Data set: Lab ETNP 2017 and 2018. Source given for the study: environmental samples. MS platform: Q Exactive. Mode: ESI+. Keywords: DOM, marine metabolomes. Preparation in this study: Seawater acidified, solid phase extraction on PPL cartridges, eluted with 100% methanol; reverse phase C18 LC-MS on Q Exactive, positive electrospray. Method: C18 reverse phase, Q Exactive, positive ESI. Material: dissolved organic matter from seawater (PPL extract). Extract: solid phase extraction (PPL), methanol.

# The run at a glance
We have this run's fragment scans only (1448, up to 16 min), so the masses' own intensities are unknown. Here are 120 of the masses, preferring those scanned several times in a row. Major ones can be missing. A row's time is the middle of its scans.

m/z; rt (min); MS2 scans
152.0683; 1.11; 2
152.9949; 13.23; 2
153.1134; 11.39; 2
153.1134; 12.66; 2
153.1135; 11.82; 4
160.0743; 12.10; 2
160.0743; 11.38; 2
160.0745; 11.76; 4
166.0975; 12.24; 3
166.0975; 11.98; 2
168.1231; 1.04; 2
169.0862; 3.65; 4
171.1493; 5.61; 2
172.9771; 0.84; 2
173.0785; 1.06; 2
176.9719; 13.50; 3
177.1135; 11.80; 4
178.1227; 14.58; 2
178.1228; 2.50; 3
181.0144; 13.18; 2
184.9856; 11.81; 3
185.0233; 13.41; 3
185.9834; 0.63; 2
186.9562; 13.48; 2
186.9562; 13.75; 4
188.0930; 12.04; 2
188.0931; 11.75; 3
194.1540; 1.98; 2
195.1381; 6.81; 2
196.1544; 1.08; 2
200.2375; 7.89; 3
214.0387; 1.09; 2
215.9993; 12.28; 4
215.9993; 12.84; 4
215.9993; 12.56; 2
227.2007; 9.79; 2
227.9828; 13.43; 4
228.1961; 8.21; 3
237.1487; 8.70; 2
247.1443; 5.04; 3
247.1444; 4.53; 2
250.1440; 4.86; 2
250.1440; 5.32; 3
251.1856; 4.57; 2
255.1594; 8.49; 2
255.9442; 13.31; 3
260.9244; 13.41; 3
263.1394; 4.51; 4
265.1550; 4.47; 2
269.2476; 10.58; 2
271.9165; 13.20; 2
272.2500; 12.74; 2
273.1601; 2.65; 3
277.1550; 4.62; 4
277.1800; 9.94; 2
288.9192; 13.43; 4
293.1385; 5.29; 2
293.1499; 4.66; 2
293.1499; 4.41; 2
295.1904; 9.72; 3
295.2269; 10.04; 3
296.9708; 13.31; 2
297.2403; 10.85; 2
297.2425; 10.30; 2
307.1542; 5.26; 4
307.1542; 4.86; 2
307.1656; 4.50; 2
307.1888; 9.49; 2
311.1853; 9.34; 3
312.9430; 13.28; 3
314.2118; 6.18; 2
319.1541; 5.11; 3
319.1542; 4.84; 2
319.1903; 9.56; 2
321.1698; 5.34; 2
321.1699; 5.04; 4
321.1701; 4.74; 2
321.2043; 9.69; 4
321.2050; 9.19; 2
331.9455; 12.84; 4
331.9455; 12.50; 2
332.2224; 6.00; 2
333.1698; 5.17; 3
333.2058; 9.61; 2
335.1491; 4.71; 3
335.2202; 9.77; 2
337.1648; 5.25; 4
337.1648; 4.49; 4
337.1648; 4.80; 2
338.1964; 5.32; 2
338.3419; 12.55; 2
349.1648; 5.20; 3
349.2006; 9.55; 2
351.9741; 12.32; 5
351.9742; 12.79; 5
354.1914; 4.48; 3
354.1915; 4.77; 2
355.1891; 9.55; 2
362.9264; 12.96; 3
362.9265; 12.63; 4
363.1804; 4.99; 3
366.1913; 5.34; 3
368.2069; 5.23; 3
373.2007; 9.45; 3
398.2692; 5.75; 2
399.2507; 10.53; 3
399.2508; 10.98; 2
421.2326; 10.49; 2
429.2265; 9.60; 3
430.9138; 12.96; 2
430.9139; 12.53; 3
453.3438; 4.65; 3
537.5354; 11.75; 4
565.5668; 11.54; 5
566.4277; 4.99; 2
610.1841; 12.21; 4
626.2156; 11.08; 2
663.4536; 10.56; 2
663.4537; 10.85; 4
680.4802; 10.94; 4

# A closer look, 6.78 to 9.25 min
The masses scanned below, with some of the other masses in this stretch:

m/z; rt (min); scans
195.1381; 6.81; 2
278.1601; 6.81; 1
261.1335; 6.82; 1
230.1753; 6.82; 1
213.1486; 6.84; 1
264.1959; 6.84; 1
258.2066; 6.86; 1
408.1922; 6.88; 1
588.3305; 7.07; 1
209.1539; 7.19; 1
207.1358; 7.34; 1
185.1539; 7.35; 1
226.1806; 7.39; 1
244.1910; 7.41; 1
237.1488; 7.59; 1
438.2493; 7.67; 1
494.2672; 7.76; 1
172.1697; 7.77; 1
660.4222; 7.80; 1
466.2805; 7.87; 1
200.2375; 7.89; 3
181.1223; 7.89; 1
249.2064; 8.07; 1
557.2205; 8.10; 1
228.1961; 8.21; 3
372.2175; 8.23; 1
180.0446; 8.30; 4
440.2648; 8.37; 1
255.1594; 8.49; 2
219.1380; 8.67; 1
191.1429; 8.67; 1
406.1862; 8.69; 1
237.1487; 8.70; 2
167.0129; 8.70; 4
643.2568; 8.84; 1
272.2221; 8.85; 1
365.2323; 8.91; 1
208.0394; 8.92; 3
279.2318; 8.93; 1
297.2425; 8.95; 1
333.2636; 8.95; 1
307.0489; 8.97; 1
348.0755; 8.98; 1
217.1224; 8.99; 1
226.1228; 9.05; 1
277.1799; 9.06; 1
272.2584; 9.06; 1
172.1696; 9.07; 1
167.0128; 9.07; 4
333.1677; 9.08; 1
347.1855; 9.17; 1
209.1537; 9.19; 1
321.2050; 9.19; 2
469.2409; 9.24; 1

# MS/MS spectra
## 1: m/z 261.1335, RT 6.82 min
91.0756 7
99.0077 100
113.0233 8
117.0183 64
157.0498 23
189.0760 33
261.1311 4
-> The ion is C12H21O6+.
Peaks: 261.1311 = C12H21O6+ (precursor); 189.0760 = C8H13O5+ (C4H8O lost); 157.0498 = C7H9O4+; 117.0183 = C4H5O4+; 113.0233 = C5H5O3+; 99.0077 = C4H3O3+; 91.0756 = C4H11O2+

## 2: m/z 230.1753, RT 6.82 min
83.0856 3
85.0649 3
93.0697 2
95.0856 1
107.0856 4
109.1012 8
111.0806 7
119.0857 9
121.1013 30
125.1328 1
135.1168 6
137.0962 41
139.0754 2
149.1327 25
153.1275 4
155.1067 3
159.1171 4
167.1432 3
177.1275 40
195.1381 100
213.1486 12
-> Level 3: related to the [M+NH4]+ ion of 2-((1S)-1-Hydroxypentyl)-4-methoxy-2,3-dihydropyran-6-one, CCCCC(O)C1CC(OC)=CC(=O)O1, with +CH2 -O (-1.9793 Da). So [M+NH4]+ of C12H20O3. The scaffold is a hypothesis.
Peaks: 213.1486 = C12H21O3+ (NH3 lost); 195.1381 = C12H19O2+ (H2O + NH3 lost); 177.1275 = C12H17O+ (2 H2O + NH3 lost); 167.1432 = C11H19O+ (CH5NO2 lost); 155.1067 = C9H15O2+ (C3H9NO lost); 153.1275 = C10H17O+ (C2H7NO2 lost); 149.1327 = C11H17+; 137.0962 = C9H13O+; 135.1168 = C10H15+; 121.1013 = C9H13+; 119.0857 = C9H11+; 111.0806 = C7H11O+; 109.1012 = C8H13+; 107.0856 = C8H11+; 95.0856 = C7H11+; 93.0697 = C7H9+; 85.0649 = C5H9O+; 83.0856 = C6H11+

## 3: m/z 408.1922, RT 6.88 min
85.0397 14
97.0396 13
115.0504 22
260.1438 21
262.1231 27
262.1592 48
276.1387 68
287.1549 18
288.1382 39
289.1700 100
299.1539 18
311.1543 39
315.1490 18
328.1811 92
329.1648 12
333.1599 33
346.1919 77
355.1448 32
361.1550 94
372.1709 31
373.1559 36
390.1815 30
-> Likely formula C23H25N3O4 ([M+H]+, ion C23H26N3O4+).
Peaks: 390.1815 = C23H24N3O3+ (H2O lost); 373.1559 = C23H21N2O3+ (H2O + NH3 lost); 372.1709 = C23H22N3O2+ (2 H2O lost); 361.1550 = C22H21N2O3+ (CH5NO lost); 355.1448 = C23H19N2O2+ (2 H2O + NH3 lost); 346.1919 = C22H24N3O+ (CH2O3 lost); 333.1599 = C21H21N2O2+ (C2H5NO2 lost); 329.1648 = C22H21N2O+ (CH5NO3 lost); 328.1811 = C22H22N3+ (CH4O4 lost); 315.1490 = C21H19N2O+ (C2H7NO3 lost); 311.1543 = C22H19N2+; 299.1539 = C21H19N2+; 289.1700 = C20H21N2+; 288.1382 = C20H18NO+; 287.1549 = C20H19N2+; 276.1387 = C19H18NO+; 262.1592 = C19H20N+; 262.1231 = C18H16NO+; 260.1438 = C19H18N+; 115.0504 = C4H7N2O2+; 97.0396 = C4H5N2O+; 85.0397 = C3H5N2O+

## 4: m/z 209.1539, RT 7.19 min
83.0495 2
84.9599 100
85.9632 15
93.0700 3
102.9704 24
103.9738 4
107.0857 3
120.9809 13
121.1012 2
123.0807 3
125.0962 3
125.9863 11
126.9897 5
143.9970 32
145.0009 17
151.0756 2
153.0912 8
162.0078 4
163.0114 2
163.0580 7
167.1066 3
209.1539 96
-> The ion is C13H21O2+. A better scan would help confirm this. Much of the strong signal is not assigned to this ion.

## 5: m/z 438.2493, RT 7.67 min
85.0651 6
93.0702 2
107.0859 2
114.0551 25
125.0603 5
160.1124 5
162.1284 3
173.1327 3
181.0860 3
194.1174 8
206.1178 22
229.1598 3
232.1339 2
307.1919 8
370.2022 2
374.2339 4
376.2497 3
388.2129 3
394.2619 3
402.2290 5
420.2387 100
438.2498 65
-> The ion is C23H36NO7+.
Peaks: 438.2498 = C23H36NO7+ (precursor); 420.2387 = C23H34NO6+ (H2O lost); 402.2290 = C23H32NO5+ (2 H2O lost); 307.1919 = C18H27O4+; 206.1178 = C12H16NO2+; 194.1174 = C11H16NO2+; 160.1124 = C11H14N+; 125.0603 = C7H9O2+; 114.0551 = C5H8NO2+; 85.0651 = C5H9O+

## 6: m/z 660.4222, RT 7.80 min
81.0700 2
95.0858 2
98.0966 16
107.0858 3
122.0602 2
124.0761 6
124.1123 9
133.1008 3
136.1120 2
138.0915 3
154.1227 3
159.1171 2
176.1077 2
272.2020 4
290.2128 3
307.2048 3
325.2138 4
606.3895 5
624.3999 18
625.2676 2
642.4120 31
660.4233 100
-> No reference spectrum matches. Formula candidates: C36H58N3O8+ 0.74. Top candidate: [M+H]+ of C36H57N3O8. Under C36H58N3O8+: fragment formulas: 642.4120 C36H56N3O7+, 624.3999 C36H54N3O6+, 606.3895 C36H52N3O5+, 325.2138 C17H29N2O4+, 290.2128 C18H28NO2+, 272.2020 C18H26NO+, 176.1077 C11H14NO+, 159.1171 C12H15+, 154.1227 C9H16NO+, 138.0915 C8H12NO+, 136.1120 C9H14N+, 133.1008 C10H13+, 124.1123 C8H14N+, 124.0761 C7H10NO+, 122.0602 C7H8NO+, 107.0858 C8H11+, 98.0966 C6H12N+, 95.0858 C7H11+, 81.0700 C6H9+. Neutral losses: H2O to 642.4120, 2 H2O to 624.3999, 3 H2O to 606.3895.

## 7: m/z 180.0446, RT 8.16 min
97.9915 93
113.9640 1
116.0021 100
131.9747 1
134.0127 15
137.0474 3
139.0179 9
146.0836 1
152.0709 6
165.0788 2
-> Reads as calcium adduct ion (CaC6H10N3O+).

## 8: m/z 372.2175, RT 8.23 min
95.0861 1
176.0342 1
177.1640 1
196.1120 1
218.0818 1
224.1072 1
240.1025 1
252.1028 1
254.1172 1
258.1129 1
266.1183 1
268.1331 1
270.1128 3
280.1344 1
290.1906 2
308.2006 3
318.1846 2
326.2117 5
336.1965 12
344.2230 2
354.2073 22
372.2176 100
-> The ion is C22H30NO4+.
Peaks: 372.2176 = C22H30NO4+ (precursor); 354.2073 = C22H28NO3+ (H2O lost); 344.2230 = C21H30NO3+ (CO lost); 336.1965 = C22H26NO2+ (2 H2O lost); 326.2117 = C21H28NO2+ (CH2O2 lost); 318.1846 = C22H24NO+ (3 H2O lost); 308.2006 = C21H26NO+ (CH2O2 + H2O lost); 290.1906 = C21H24N+; 270.1128 = C16H16NO3+; 258.1129 = C15H16NO3+; 254.1172 = C16H16NO2+; 240.1025 = C15H14NO2+; 224.1072 = C15H14NO+; 196.1120 = C14H14N+; 177.1640 = C13H21+; 176.0342 = C9H6NO3+

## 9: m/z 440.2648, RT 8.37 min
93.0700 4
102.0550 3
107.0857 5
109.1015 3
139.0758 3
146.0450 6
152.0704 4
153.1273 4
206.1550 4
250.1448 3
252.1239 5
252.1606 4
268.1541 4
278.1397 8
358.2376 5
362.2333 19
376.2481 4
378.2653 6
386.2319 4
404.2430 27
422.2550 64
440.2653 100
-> Precursor ion composition C23H38NO7+; no structure assigned.
Peaks: 440.2653 = C23H38NO7+ (precursor); 422.2550 = C23H36NO6+ (H2O lost); 404.2430 = C23H34NO5+ (2 H2O lost); 386.2319 = C23H32NO4+ (3 H2O lost); 378.2653 = C22H36NO4+ (CH2O3 lost); 376.2481 = C22H34NO4+ (CH2O2 + H2O lost); 362.2333 = C21H32NO4+ (C2H6O3 lost); 358.2376 = C22H32NO3+; 278.1397 = C15H20NO4+; 268.1541 = C14H22NO4+; 252.1606 = C14H22NO3+; 252.1239 = C13H18NO4+; 250.1448 = C14H20NO3+; 206.1550 = C13H20NO+; 153.1273 = C10H17O+; 152.0704 = C8H10NO2+; 146.0450 = C5H8NO4+; 139.0758 = C8H11O2+; 109.1015 = C8H13+; 107.0857 = C8H11+; 102.0550 = C4H8NO2+; 93.0700 = C7H9+

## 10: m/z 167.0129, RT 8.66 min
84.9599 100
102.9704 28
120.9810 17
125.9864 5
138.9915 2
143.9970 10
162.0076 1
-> Reads as inorganic or metal-containing ion.

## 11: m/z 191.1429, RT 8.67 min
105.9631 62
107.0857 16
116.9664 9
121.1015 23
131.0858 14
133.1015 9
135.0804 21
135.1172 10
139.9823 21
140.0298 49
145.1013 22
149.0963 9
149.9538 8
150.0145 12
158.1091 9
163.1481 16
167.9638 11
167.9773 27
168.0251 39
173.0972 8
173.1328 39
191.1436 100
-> Ion formula probably C13H19O+.

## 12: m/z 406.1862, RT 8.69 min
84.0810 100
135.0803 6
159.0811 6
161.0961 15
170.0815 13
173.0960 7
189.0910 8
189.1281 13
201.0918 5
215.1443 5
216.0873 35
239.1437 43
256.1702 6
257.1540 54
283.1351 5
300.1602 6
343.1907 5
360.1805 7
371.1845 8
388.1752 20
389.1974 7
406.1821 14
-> Likely formula C21H27NO7 ([M+H]+, ion C21H28NO7+).
Peaks: 406.1821 = C21H28NO7+ (precursor); 388.1752 = C21H26NO6+ (H2O lost); 360.1805 = C20H26NO5+ (CH2O2 lost); 300.1602 = C18H22NO3+; 257.1540 = C17H21O2+; 256.1702 = C17H22NO+; 239.1437 = C17H19O+; 216.0873 = C9H14NO5+; 215.1443 = C15H19O+; 201.0918 = C13H13O2+; 189.1281 = C13H17O+; 189.0910 = C12H13O2+; 173.0960 = C12H13O+; 170.0815 = C8H12NO3+; 161.0961 = C11H13O+; 159.0811 = C11H11O+; 135.0803 = C9H11O+; 84.0810 = C5H10N+

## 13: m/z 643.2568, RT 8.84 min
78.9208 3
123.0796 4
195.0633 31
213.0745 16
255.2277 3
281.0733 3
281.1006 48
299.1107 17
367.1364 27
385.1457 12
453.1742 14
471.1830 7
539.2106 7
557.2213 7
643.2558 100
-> Tentatively CC(O)CC(=O)OC(C)CC(=O)OC(C)CC(=O)OC(C)CC(=O)OC(C)CC(=O)OC(C)CC(=O)OC(C)CC(=O)O (C28H44O15, [M+Na]+). Likely class: Carboxylic acids and derivatives.
Peaks: 643.2558 = C28H44NaO15+ (precursor); 539.2106 = C24H36NaO12+; 471.1830 = C20H32NaO11+; 453.1742 = C20H30NaO10+; 367.1364 = C16H24NaO8+; 299.1107 = C12H20NaO7+; 281.1006 = C12H18NaO6+; 213.0745 = C8H14NaO5+; 195.0633 = C8H12NaO4+; 123.0796 = C8H11O+
Chance of each structure for C28H44O15 [M+Na]+: 0.63 CC(O)CC(=O)OC(C)CC(=O)OC(C)CC(=O)OC(C)CC(=O)OC(C)CC(=O)OC(C)CC(=O)OC(C)CC(=O)O; 0.37 other

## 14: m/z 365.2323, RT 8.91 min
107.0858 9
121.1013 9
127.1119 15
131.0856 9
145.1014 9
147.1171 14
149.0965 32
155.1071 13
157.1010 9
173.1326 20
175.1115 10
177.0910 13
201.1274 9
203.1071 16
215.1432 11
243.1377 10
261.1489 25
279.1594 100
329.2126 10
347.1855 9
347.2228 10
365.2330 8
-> The ion is C21H33O5+.
Peaks: 365.2330 = C21H33O5+ (precursor); 347.2228 = C21H31O4+ (H2O lost); 329.2126 = C21H29O3+ (2 H2O lost); 279.1594 = C16H23O4+ (C5H10O lost); 261.1489 = C16H21O3+; 215.1432 = C15H19O+; 203.1071 = C13H15O2+; 201.1274 = C14H17O+; 177.0910 = C11H13O2+; 175.1115 = C12H15O+; 173.1326 = C13H17+; 157.1010 = C12H13+; 155.1071 = C9H15O2+; 149.0965 = C10H13O+; 147.1171 = C11H15+; 145.1014 = C11H13+; 131.0856 = C10H11+; 127.1119 = C8H15O+; 121.1013 = C9H13+; 107.0858 = C8H11+

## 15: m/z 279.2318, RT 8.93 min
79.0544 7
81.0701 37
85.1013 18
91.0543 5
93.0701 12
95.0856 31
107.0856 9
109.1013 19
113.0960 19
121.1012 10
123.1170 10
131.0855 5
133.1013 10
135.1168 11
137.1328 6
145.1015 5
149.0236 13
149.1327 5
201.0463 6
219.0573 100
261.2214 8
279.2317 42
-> The ion is C18H31O2+.
Peaks: 279.2317 = C18H31O2+ (precursor); 261.2214 = C18H29O+ (H2O lost); 149.1327 = C11H17+; 145.1015 = C11H13+; 137.1328 = C10H17+; 135.1168 = C10H15+; 133.1013 = C10H13+; 131.0855 = C10H11+; 123.1170 = C9H15+; 121.1012 = C9H13+; 113.0960 = C7H13O+; 109.1013 = C8H13+; 107.0856 = C8H11+; 95.0856 = C7H11+; 93.0701 = C7H9+; 91.0543 = C7H7+; 85.1013 = C6H13+; 81.0701 = C6H9+; 79.0544 = C6H7+

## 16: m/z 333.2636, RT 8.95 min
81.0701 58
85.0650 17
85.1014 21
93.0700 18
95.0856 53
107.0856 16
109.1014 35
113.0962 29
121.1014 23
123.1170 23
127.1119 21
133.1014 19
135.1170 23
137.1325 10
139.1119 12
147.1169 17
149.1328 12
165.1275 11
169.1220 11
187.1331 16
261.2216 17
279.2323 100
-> Likely formula C18H36O5 ([M+H]+, ion C18H37O5+). Likely class: Fatty Acyls.
Peaks: 279.2323 = C18H31O2+ (3 H2O lost); 261.2216 = C18H29O+; 187.1331 = C10H19O3+; 169.1220 = C10H17O2+; 165.1275 = C11H17O+; 149.1328 = C11H17+; 147.1169 = C11H15+; 139.1119 = C9H15O+; 137.1325 = C10H17+; 135.1170 = C10H15+; 133.1014 = C10H13+; 127.1119 = C8H15O+; 123.1170 = C9H15+; 121.1014 = C9H13+; 113.0962 = C7H13O+; 109.1014 = C8H13+; 107.0856 = C8H11+; 95.0856 = C7H11+; 93.0700 = C7H9+; 85.1014 = C6H13+; 85.0650 = C5H9O+; 81.0701 = C6H9+
Chance of each structure for C18H36O5 [M+H]+: 0.09 9,11,12-trihydroxyoctadecanoic acid, CCCCCCC(O)C(O)CC(O)CCCCCCCC(=O)O; 0.06 10,11,12-trihydroxyoctadecanoic acid, CCCCCCC(O)C(O)C(O)CCCCCCCCC(=O)O; 0.05 9,10,12-trihydroxyoctadecanoic acid, CCCCCCC(O)CC(O)C(O)CCCCCCCC(=O)O; 0.80 other

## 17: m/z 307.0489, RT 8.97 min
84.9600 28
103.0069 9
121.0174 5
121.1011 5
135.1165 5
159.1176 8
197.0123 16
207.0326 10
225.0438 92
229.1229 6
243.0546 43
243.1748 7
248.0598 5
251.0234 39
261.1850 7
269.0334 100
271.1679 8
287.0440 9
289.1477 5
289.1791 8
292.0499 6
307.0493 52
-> Reads as metal adduct ion.

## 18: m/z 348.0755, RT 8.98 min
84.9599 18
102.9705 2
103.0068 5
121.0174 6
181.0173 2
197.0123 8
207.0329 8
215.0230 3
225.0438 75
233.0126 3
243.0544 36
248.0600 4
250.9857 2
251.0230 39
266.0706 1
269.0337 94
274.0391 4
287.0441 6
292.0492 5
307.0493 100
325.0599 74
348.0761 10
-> Reads as metal adduct ion.

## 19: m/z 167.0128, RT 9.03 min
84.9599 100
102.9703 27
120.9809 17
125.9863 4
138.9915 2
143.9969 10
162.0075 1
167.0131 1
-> Reads as inorganic or metal-containing ion.

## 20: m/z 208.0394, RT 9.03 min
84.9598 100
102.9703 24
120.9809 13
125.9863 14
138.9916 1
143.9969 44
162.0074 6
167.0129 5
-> Reads as calcium adduct ion (CaC7H10N3O2+).

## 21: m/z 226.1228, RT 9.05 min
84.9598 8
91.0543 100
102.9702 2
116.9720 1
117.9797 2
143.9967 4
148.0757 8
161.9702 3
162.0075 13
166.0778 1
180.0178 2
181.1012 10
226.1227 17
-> Ion formula probably C15H16NO+.
Peaks: 226.1227 = C15H16NO+ (precursor); 181.1012 = C14H13+ (CH3NO lost); 148.0757 = C9H10NO+ (C6H6 lost); 91.0543 = C7H7+

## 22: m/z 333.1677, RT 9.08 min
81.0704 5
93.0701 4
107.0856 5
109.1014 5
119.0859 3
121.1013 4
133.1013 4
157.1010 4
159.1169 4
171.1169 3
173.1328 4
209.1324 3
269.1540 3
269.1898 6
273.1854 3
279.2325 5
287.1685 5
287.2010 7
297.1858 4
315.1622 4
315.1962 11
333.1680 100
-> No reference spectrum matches. No confident formula. Fragments with one fitting formula: 173.1328 C13H17+, 171.1169 C13H15+, 159.1169 C12H15+, 157.1010 C12H13+, 133.1013 C10H13+, 121.1013 C9H13+, 119.0859 C9H11+, 109.1014 C8H13+, 107.0856 C8H11+, 93.0701 C7H9+, 81.0704 C6H9+.

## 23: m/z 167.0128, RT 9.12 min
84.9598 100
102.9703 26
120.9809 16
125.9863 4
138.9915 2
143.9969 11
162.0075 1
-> Reads as inorganic or metal-containing ion.

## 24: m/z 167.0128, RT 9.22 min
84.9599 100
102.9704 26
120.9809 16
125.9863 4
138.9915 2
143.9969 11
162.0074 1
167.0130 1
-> Reads as inorganic or metal-containing ion.

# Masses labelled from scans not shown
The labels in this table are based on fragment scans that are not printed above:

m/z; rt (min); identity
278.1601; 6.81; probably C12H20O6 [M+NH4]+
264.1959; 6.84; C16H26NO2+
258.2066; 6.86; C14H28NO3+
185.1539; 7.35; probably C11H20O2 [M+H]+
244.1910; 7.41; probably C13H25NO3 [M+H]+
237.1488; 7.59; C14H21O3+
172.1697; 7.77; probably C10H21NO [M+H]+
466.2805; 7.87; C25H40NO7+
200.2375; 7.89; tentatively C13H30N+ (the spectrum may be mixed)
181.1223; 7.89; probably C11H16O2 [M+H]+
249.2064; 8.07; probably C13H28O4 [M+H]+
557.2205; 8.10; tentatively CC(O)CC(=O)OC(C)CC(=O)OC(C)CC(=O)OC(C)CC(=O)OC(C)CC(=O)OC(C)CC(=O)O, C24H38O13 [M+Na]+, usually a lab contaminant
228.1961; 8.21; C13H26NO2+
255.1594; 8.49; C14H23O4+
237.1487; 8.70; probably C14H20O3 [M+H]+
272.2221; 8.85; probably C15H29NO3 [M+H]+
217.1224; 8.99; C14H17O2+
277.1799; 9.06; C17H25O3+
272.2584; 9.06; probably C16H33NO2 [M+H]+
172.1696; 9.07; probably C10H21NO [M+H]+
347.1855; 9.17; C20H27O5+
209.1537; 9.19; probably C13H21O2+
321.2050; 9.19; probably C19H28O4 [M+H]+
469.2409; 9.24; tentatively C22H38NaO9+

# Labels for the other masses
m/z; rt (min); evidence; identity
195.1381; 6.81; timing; probably [M+H-H2O]+ of the molecule that gives 230.1753 (C12H20O3)
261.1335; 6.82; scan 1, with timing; probably [M+H]+ of the molecule that gives 278.1601 (C12H20O6)
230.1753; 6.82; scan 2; probably C12H20O3 [M+NH4]+
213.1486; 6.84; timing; probably [M+H]+ of the molecule that gives 230.1753 (C12H20O3)
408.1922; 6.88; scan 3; probably C23H25N3O4 [M+H]+
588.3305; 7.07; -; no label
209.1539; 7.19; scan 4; probably C13H21O2+ (the spectrum may be mixed)
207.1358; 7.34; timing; probably [M+Na]+ of the molecule that gives 185.1539 (C11H20O2)
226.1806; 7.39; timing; probably [M+H-H2O]+ of the molecule that gives 244.1910 (C13H25NO3)
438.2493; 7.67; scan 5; C23H36NO7+
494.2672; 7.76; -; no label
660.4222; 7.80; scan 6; no label
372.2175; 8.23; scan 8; C22H30NO4+
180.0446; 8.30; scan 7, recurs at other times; probably a calcium adduct ion (perhaps background, or a peak's tail)
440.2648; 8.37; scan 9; C23H38NO7+
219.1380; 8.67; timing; probably [M+H-H2O]+ of the molecule that gives 237.1487 (C14H20O3)
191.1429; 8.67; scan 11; tentatively C13H19O+
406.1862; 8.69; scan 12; probably C21H27NO7 [M+H]+
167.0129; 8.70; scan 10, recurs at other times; probably an inorganic or metal-containing ion (perhaps background, or a peak's tail)
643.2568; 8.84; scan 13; tentatively CC(O)CC(=O)OC(C)CC(=O)OC(C)CC(=O)OC(C)CC(=O)OC(C)CC(=O)OC(C)CC(=O)OC(C)CC(=O)O, C28H44O15 [M+Na]+, usually a lab contaminant
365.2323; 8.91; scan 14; C21H33O5+
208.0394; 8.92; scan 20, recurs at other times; probably a calcium adduct ion (perhaps background, or a peak's tail)
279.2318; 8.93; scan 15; C18H31O2+
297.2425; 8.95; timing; probably [M+H-2H2O]+ of the molecule that gives 333.2636 (C18H36O5)
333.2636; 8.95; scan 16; probably C18H36O5 [M+H]+
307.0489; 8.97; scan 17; probably a metal adduct ion
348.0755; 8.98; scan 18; probably a metal adduct ion
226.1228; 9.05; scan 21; tentatively C15H16NO+
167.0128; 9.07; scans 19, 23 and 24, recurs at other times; probably an inorganic or metal-containing ion (perhaps background, or a peak's tail)
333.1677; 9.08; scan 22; no label

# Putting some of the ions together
- At 6.81 min, 2 masses probably come from one molecule, C12H20O6: 278.1601 [M+NH4]+ and 261.1335 [M+H]+.
- At 6.82 min, 3 masses probably come from one molecule, C12H20O3: 230.1753 [M+NH4]+, 213.1486 [M+H]+ and 195.1381 [M+H-H2O]+.
- At 7.35 min, 2 masses probably come from one molecule, C11H20O2: 185.1539 [M+H]+ and 207.1358 [M+Na]+.
- At 7.41 min, 2 masses probably come from one molecule, C13H25NO3: 244.1910 [M+H]+ and 226.1806 [M+H-H2O]+.
- At 8.70 min, 2 masses probably come from one molecule, C14H20O3: 237.1487 [M+H]+ and 219.1380 [M+H-H2O]+.
- At 8.95 min, 2 masses probably come from one molecule, C18H36O5: 333.2636 [M+H]+ and 297.2425 [M+H-2H2O]+.